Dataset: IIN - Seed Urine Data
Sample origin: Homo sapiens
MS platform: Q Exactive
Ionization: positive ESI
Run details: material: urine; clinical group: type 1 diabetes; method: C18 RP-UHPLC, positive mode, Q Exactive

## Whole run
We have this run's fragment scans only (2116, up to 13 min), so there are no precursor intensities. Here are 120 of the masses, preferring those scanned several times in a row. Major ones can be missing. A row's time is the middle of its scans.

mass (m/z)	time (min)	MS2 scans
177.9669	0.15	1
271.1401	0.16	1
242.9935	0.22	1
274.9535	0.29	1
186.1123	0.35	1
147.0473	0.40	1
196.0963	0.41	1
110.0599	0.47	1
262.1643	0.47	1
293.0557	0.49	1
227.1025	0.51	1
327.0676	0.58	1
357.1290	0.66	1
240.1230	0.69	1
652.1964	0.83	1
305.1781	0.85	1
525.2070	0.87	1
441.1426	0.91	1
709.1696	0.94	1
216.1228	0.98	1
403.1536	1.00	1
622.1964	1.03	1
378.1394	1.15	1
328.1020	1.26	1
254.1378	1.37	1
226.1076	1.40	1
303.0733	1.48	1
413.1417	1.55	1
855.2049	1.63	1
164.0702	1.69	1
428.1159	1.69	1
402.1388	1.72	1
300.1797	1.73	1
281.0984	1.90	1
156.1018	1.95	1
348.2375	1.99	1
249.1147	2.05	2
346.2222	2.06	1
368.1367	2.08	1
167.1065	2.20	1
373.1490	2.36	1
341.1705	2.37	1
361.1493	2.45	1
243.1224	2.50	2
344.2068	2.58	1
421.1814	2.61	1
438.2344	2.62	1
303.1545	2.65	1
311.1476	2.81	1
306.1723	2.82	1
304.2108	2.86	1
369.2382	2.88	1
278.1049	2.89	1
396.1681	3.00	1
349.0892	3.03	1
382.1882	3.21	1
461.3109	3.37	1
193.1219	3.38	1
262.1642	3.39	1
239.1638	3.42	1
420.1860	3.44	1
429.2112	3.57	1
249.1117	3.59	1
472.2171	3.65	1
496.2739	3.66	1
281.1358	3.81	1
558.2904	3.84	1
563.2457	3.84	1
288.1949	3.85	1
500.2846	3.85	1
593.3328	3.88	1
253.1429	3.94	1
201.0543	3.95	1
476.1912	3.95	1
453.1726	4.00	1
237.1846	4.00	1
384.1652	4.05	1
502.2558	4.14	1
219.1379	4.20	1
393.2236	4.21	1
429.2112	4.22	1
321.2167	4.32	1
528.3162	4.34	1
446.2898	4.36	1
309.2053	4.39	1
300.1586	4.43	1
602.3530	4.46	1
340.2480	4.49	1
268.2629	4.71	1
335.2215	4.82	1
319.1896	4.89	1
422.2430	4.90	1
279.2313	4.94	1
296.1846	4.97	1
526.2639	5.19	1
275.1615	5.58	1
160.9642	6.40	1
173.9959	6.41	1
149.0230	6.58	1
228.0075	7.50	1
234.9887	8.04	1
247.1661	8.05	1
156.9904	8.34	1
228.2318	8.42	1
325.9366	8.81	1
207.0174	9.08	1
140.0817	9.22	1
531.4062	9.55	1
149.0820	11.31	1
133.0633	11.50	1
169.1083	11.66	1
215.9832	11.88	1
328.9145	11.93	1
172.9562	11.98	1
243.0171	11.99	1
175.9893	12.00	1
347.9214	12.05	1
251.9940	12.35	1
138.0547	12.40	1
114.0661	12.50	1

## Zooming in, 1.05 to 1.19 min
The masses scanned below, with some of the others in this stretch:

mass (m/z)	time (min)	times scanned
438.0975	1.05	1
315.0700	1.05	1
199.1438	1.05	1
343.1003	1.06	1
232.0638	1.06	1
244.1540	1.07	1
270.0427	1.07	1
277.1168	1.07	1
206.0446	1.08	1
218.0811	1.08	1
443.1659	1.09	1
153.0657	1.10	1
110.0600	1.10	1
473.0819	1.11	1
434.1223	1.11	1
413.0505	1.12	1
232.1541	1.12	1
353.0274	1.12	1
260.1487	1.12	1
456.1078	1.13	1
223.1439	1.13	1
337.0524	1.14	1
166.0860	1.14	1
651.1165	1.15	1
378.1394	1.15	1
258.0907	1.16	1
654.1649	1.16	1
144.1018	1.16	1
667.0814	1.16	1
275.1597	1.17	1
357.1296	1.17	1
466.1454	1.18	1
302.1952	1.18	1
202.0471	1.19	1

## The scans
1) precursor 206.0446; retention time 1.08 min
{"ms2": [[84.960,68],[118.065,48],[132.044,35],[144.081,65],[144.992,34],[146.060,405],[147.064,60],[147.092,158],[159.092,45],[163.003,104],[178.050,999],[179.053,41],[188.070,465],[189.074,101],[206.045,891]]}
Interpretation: Ion C10H8NO4+, likely [M+H]+ of C10H7NO4; structure open.
Possible structures for C10H7NO4 [M+H]+ (probability): xanthurenic acid, O=C(O)c1cc(O)c2cccc(O)c2n1 22% | 6-hydroxykynurenic acid, O=C(O)c1cc(=O)c2cc(O)ccc2[nH]1 4% | none of these 74%
Peak assignments: 118.065: C8H8N+ | 178.050: C9H8NO3+ | 206.045: C10H8NO4+ (precursor)

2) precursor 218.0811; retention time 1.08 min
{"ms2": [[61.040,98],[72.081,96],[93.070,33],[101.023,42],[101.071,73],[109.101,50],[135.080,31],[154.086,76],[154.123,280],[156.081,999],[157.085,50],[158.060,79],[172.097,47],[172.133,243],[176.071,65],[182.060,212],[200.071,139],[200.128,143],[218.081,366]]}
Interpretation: Ion C12H12NO3+, likely [M+H]+ of C12H11NO3; structure open.
Peak assignments: 101.023: C4H5O3+ | 156.081: C11H10N+ | 158.060: C10H8NO+ | 176.071: C10H10NO2+ | 182.060: C12H8NO+ | 200.071: C12H10NO2+ | 218.081: C12H12NO3+ (precursor)

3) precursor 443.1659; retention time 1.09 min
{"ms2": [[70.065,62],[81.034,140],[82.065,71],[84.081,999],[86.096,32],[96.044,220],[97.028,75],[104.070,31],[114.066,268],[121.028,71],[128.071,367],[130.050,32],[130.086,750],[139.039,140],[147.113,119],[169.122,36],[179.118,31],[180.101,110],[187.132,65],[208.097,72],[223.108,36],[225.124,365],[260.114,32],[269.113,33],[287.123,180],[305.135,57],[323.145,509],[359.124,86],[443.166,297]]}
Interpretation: Formula candidates: C19H27N2O10+ 0.58. The first would be C19H26N2O10 as [M+H]+. If C19H27N2O10+: peaks explained: 359.124 C18H19N2O6+, 323.145 C12H23N2O8+, 305.135 C12H21N2O7+, 287.123 C12H19N2O6+, 225.124 C11H17N2O3+, 208.097 C11H14NO3+, 187.132 C10H19O3+, 180.101 C10H14NO2+, 147.113 C6H15N2O2+, 139.039 C7H7O3+, 130.086 C6H12NO2+, 128.071 C6H10NO2+, 121.028 C7H5O2+, 97.028 C5H5O2+, 96.044 C5H6NO+, 84.081 C5H10N+, 82.065 C5H8N+, 81.034 C5H5O+, 70.065 C4H8N+. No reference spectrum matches.

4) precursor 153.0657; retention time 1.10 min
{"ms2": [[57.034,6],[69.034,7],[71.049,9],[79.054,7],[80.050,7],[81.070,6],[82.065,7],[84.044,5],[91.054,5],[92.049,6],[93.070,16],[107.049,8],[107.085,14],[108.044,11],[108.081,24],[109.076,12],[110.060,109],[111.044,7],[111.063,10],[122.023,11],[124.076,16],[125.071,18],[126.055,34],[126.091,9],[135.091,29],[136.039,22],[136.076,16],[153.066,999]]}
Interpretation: Tentatively N1-Methyl-2-pyridone-5-carboxamide, Cn1cc(C(N)=O)ccc1=O or a related isomer (C7H8N2O2, [M+H]+).
Possible structures for C7H8N2O2 [M+H]+ (probability): N1-Methyl-2-pyridone-5-carboxamide, Cn1cc(C(N)=O)ccc1=O 33% | none of these 67%
Peak assignments: 57.034: C3H5O+ | 69.034: C4H5O+ | 71.049: C4H7O+ | 79.054: C6H7+ | 80.050: C5H6N+ | 81.070: C6H9+ | 82.065: C5H8N+ | 84.044: C4H6NO+ | 92.049: C6H6N+ | 108.044: C6H6NO+ | 109.076: C6H9N2+ | 110.060: C6H8NO+ | 111.044: C6H7O2+ | 122.023: C6H4NO2+ | 125.071: C6H9N2O+ | 126.055: C6H8NO2+ | 136.039: C7H6NO2+ | 153.066: C7H9N2O2+ (precursor)

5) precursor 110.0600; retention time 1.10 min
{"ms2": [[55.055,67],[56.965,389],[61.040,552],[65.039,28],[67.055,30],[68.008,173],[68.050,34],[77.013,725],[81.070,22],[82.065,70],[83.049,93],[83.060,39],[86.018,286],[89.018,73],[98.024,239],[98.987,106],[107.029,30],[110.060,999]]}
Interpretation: Tentative composition C6H8NO+. May be an in-source fragment. Some main peaks are unassigned, so the spectrum may be mixed.

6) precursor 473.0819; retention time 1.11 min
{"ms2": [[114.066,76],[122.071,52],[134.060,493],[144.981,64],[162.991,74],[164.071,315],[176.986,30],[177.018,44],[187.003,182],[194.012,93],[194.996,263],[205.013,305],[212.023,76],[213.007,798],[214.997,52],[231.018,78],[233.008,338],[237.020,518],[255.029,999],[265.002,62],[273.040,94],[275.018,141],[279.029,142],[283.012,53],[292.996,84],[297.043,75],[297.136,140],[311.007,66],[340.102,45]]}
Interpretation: Small ions: 122.071 C6H8N3+, 114.066 C4H8N3O+. No confident formula. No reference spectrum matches.

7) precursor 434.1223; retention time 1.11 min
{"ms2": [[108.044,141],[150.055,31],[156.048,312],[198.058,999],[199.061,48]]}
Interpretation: Tentative composition C16H24N3O9S+.
Peak assignments: 108.044: C6H6NO+ | 156.048: C7H10NOS+ | 198.058: C9H12NO2S+

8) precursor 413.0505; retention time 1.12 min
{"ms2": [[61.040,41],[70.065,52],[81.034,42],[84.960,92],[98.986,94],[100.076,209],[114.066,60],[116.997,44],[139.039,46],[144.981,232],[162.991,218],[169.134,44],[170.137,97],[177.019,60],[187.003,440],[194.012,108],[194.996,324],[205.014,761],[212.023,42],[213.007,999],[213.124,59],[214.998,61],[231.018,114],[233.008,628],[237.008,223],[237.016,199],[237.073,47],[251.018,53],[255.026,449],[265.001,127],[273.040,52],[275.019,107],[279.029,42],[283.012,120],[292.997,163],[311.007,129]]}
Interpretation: Reads as metal adduct ion.

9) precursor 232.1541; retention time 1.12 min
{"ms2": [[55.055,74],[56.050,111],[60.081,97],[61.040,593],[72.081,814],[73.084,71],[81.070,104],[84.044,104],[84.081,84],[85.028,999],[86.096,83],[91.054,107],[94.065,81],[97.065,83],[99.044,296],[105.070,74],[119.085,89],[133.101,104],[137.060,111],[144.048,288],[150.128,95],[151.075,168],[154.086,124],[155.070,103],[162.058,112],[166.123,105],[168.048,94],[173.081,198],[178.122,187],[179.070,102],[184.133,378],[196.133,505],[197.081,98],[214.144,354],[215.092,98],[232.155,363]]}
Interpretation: Level 3: CAR 4:0 | C11H21NO4 | [M+H]+.
Peak assignments: 55.055: C4H7+ | 56.050: C3H6N+ | 60.081: C3H10N+ | 72.081: C4H10N+ | 81.070: C6H9+ | 84.044: C4H6NO+ | 84.081: C5H10N+ | 85.028: C4H5O2+ | 86.096: C5H12N+ | 91.054: C7H7+ | 94.065: C6H8N+ | 97.065: C6H9O+ | 99.044: C5H7O2+ | 105.070: C8H9+ | 119.085: C9H11+ | 133.101: C10H13+ | 137.060: C8H9O2+ | 150.128: C10H16N+ | 151.075: C9H11O2+ | 154.086: C8H12NO2+ | 155.070: C8H11O3+ | 166.123: C10H16NO+ | 173.081: C8H13O4+ | 178.122: C11H16NO+ | 184.133: C10H18NO2+ | 196.133: C11H18NO2+ | 214.144: C11H20NO3+ | 232.155: C11H22NO4+ (precursor)

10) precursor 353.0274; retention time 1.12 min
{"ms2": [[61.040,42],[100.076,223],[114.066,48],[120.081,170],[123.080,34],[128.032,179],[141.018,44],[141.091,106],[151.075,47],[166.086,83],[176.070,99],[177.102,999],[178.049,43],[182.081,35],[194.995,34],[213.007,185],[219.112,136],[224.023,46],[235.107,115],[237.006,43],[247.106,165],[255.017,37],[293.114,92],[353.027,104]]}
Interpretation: Small ions: 120.081 C8H10N+, 100.076 C5H10NO+. No confident formula. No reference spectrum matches.

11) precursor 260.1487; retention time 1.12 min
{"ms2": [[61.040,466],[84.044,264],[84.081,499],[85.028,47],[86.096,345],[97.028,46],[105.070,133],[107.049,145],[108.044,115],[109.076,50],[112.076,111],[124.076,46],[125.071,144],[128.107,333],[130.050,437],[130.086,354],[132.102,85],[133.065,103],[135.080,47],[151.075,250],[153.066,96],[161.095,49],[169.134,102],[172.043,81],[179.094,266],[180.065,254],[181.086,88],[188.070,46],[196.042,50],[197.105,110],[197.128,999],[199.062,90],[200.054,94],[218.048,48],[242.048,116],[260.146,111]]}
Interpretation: Tentative composition C12H22NO5+.
Peak assignments: 84.044: C4H6NO+ | 84.081: C5H10N+ | 85.028: C4H5O2+ | 86.096: C5H12N+ | 97.028: C5H5O2+ | 105.070: C8H9+ | 107.049: C7H7O+ | 108.044: C6H6NO+ | 112.076: C6H10NO+ | 124.076: C7H10NO+ | 128.107: C7H14NO+ | 130.050: C5H8NO3+ | 130.086: C6H12NO2+ | 132.102: C6H14NO2+ | 133.065: C9H9O+ | 135.080: C9H11O+ | 151.075: C9H11O2+ | 161.095: C11H13O+ | 179.094: C10H13NO2+• | 180.065: C9H10NO3+ | 181.086: C10H13O3+ | 197.105: C10H15NO3+• | 260.146: C12H22NO5+ (precursor)

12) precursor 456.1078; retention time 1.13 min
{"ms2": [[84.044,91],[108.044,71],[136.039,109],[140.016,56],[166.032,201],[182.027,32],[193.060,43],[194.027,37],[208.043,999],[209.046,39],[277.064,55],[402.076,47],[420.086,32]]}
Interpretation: Small ions: 108.044 C6H6NO+, 84.044 C4H6NO+. No confident formula. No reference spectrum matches.

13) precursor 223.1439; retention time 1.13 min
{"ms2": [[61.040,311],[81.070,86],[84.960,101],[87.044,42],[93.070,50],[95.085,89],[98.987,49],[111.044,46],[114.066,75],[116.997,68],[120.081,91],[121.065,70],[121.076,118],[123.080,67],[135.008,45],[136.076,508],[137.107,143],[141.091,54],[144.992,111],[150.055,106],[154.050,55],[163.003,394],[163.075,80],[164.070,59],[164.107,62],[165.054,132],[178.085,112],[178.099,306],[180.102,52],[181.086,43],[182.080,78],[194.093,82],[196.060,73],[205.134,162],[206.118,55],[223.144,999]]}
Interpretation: Tentative composition C12H19N2O2+.
Peak assignments: 81.070: C6H9+ | 87.044: C4H7O2+ | 93.070: C7H9+ | 95.085: C7H11+ | 111.044: C6H7O2+ | 120.081: C8H10N+ | 121.065: C8H9O+ | 121.076: C7H9N2+ | 123.080: C8H11O+ | 136.076: C8H10NO+ | 137.107: C8H13N2+ | 141.091: C8H13O2+ | 150.055: C8H8NO2+ | 163.075: C10H11O2+ | 164.070: C9H10NO2+ | 164.107: C10H14NO+ | 178.085: C10H12NO2+ | 178.099: C11H14O2+• | 205.134: C12H17N2O+ | 206.118: C12H16NO2+ | 223.144: C12H19N2O2+ (precursor)

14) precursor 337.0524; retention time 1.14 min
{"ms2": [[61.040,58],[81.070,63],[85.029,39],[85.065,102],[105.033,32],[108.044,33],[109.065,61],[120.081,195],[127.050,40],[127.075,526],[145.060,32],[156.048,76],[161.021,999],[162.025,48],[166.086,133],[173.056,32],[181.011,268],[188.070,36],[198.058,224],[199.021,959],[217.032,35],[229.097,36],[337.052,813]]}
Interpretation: Mass differences fit C6H8O6 to 161.021. Small ions: 127.075 C7H11O2+, 120.081 C8H10N+, 109.065 C7H9O+, 85.065 C5H9O+, 81.070 C6H9+. No confident formula. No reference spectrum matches.

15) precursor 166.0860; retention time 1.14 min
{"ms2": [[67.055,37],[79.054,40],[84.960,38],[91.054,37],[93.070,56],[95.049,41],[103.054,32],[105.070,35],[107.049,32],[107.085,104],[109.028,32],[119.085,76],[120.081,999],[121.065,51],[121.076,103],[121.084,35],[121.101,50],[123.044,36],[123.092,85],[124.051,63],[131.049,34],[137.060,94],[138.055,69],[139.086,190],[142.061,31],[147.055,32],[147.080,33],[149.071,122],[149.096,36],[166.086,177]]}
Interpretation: Ion C9H12NO2+, likely [M+H]+ of C9H11NO2; structure open.
Possible structures (probability): Phenylalanine, NC(Cc1ccccc1)C(=O)O as [M+H]+ 7% | Cinnamic acid, O=C(O)C=Cc1ccccc1 as [M+NH4]+ 5% | none of these 88%
Peak assignments: 79.054: C6H7+ | 93.070: C7H9+ | 95.049: C6H7O+ | 107.085: C8H11+ | 120.081: C8H10N+ | 121.065: C8H9O+ | 137.060: C8H9O2+ | 138.055: C7H8NO2+ | 166.086: C9H12NO2+ (precursor)

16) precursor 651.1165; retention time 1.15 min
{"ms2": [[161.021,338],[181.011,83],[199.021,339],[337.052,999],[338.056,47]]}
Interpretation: The ion is C26H28NaO18+.
Peak assignments: 161.021: C7H6NaO3+ | 181.011: C6H6NaO5+ | 199.021: C6H8NaO6+ | 337.052: C13H14NaO9+

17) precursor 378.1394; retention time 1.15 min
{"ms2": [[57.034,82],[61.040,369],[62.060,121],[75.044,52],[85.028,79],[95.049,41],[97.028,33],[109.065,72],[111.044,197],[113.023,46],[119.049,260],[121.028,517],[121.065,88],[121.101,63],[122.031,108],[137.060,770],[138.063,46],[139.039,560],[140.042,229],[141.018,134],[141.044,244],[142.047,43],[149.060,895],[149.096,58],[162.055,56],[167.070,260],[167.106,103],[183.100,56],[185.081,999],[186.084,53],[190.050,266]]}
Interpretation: The ion is C15H24NO10+. Class: Organooxygen compounds.
Peak assignments: 57.034: C3H5O+ | 75.044: C3H7O2+ | 85.028: C4H5O2+ | 95.049: C6H7O+ | 109.065: C7H9O+ | 111.044: C6H7O2+ | 113.023: C5H5O3+ | 119.049: C8H7O+ | 121.028: C7H5O2+ | 121.065: C8H9O+ | 121.101: C9H13+ | 137.060: C8H9O2+ | 139.039: C7H7O3+ | 141.018: C6H5O4+ | 149.060: C9H9O2+ | 149.096: C10H13O+ | 162.055: C9H8NO2+ | 167.070: C9H11O3+ | 167.106: C10H15O2+ | 185.081: C9H13O4+ | 190.050: C10H8NO3+

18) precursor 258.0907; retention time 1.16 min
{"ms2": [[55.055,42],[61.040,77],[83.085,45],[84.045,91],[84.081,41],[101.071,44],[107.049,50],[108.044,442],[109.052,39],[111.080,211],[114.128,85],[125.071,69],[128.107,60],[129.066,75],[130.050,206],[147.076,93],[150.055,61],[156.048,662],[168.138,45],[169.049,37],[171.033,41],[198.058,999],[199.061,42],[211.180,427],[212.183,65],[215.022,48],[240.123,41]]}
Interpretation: Small ions: 147.076 C5H11N2O3+, 130.050 C5H8NO3+, 129.066 C5H9N2O2+, 114.128 C7H16N+, 111.080 C7H11O+, 108.044 C6H6NO+, 107.049 C7H7O+, 84.045 C4H6NO+. Formula candidates: C10H16N3O3S+ 0.50. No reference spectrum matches.

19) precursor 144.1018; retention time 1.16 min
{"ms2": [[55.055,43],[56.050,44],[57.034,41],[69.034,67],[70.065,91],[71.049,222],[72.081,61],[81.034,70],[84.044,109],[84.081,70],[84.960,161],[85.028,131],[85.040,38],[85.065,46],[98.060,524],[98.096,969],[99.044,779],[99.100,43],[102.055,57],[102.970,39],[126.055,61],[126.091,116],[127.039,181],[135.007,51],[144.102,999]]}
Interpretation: The ion is C7H14NO2+.
Peak assignments: 55.055: C4H7+ | 56.050: C3H6N+ | 57.034: C3H5O+ | 69.034: C4H5O+ | 70.065: C4H8N+ | 71.049: C4H7O+ | 72.081: C4H10N+ | 81.034: C5H5O+ | 84.044: C4H6NO+ | 84.081: C5H10N+ | 85.028: C4H5O2+ | 85.065: C5H9O+ | 98.060: C5H8NO+ | 98.096: C6H12N+ | 99.044: C5H7O2+ | 102.055: C4H8NO2+ | 126.091: C7H12NO+ | 144.102: C7H14NO2+ (precursor)

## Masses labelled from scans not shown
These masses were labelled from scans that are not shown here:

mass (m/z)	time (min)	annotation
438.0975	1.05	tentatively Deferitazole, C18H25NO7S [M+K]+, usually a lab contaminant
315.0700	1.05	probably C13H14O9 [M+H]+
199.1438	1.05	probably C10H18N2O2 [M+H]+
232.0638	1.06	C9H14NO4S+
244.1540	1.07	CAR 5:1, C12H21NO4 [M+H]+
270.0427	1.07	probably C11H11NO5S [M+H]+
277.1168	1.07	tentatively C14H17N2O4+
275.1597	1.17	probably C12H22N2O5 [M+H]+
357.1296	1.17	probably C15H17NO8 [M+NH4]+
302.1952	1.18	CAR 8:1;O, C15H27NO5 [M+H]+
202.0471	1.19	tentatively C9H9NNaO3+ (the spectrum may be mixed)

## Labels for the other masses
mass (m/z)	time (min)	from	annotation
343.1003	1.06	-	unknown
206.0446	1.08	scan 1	probably C10H7NO4 [M+H]+
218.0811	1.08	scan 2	probably C12H11NO3 [M+H]+
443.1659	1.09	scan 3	unknown
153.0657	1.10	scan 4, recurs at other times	tentatively N1-Methyl-2-pyridone-5-carboxamide or an isomer, C7H8N2O2 [M+H]+ (perhaps background, or a peak's tail)
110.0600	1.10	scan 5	tentatively C6H8NO+ (the spectrum may be mixed)
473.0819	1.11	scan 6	unknown
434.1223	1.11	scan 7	tentatively C16H24N3O9S+
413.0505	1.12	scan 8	probably a metal adduct ion
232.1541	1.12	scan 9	CAR 4:0, C11H21NO4 [M+H]+
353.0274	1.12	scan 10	unknown
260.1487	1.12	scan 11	tentatively C12H22NO5+
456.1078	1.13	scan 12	unknown
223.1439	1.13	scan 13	tentatively C12H19N2O2+
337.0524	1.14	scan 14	unknown
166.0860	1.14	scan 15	probably C9H11NO2 [M+H]+
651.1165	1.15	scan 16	C26H28NaO18+
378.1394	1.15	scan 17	C15H24NO10+
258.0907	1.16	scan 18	unknown
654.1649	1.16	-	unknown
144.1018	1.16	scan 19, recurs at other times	C7H14NO2+ (perhaps background, or a peak's tail)
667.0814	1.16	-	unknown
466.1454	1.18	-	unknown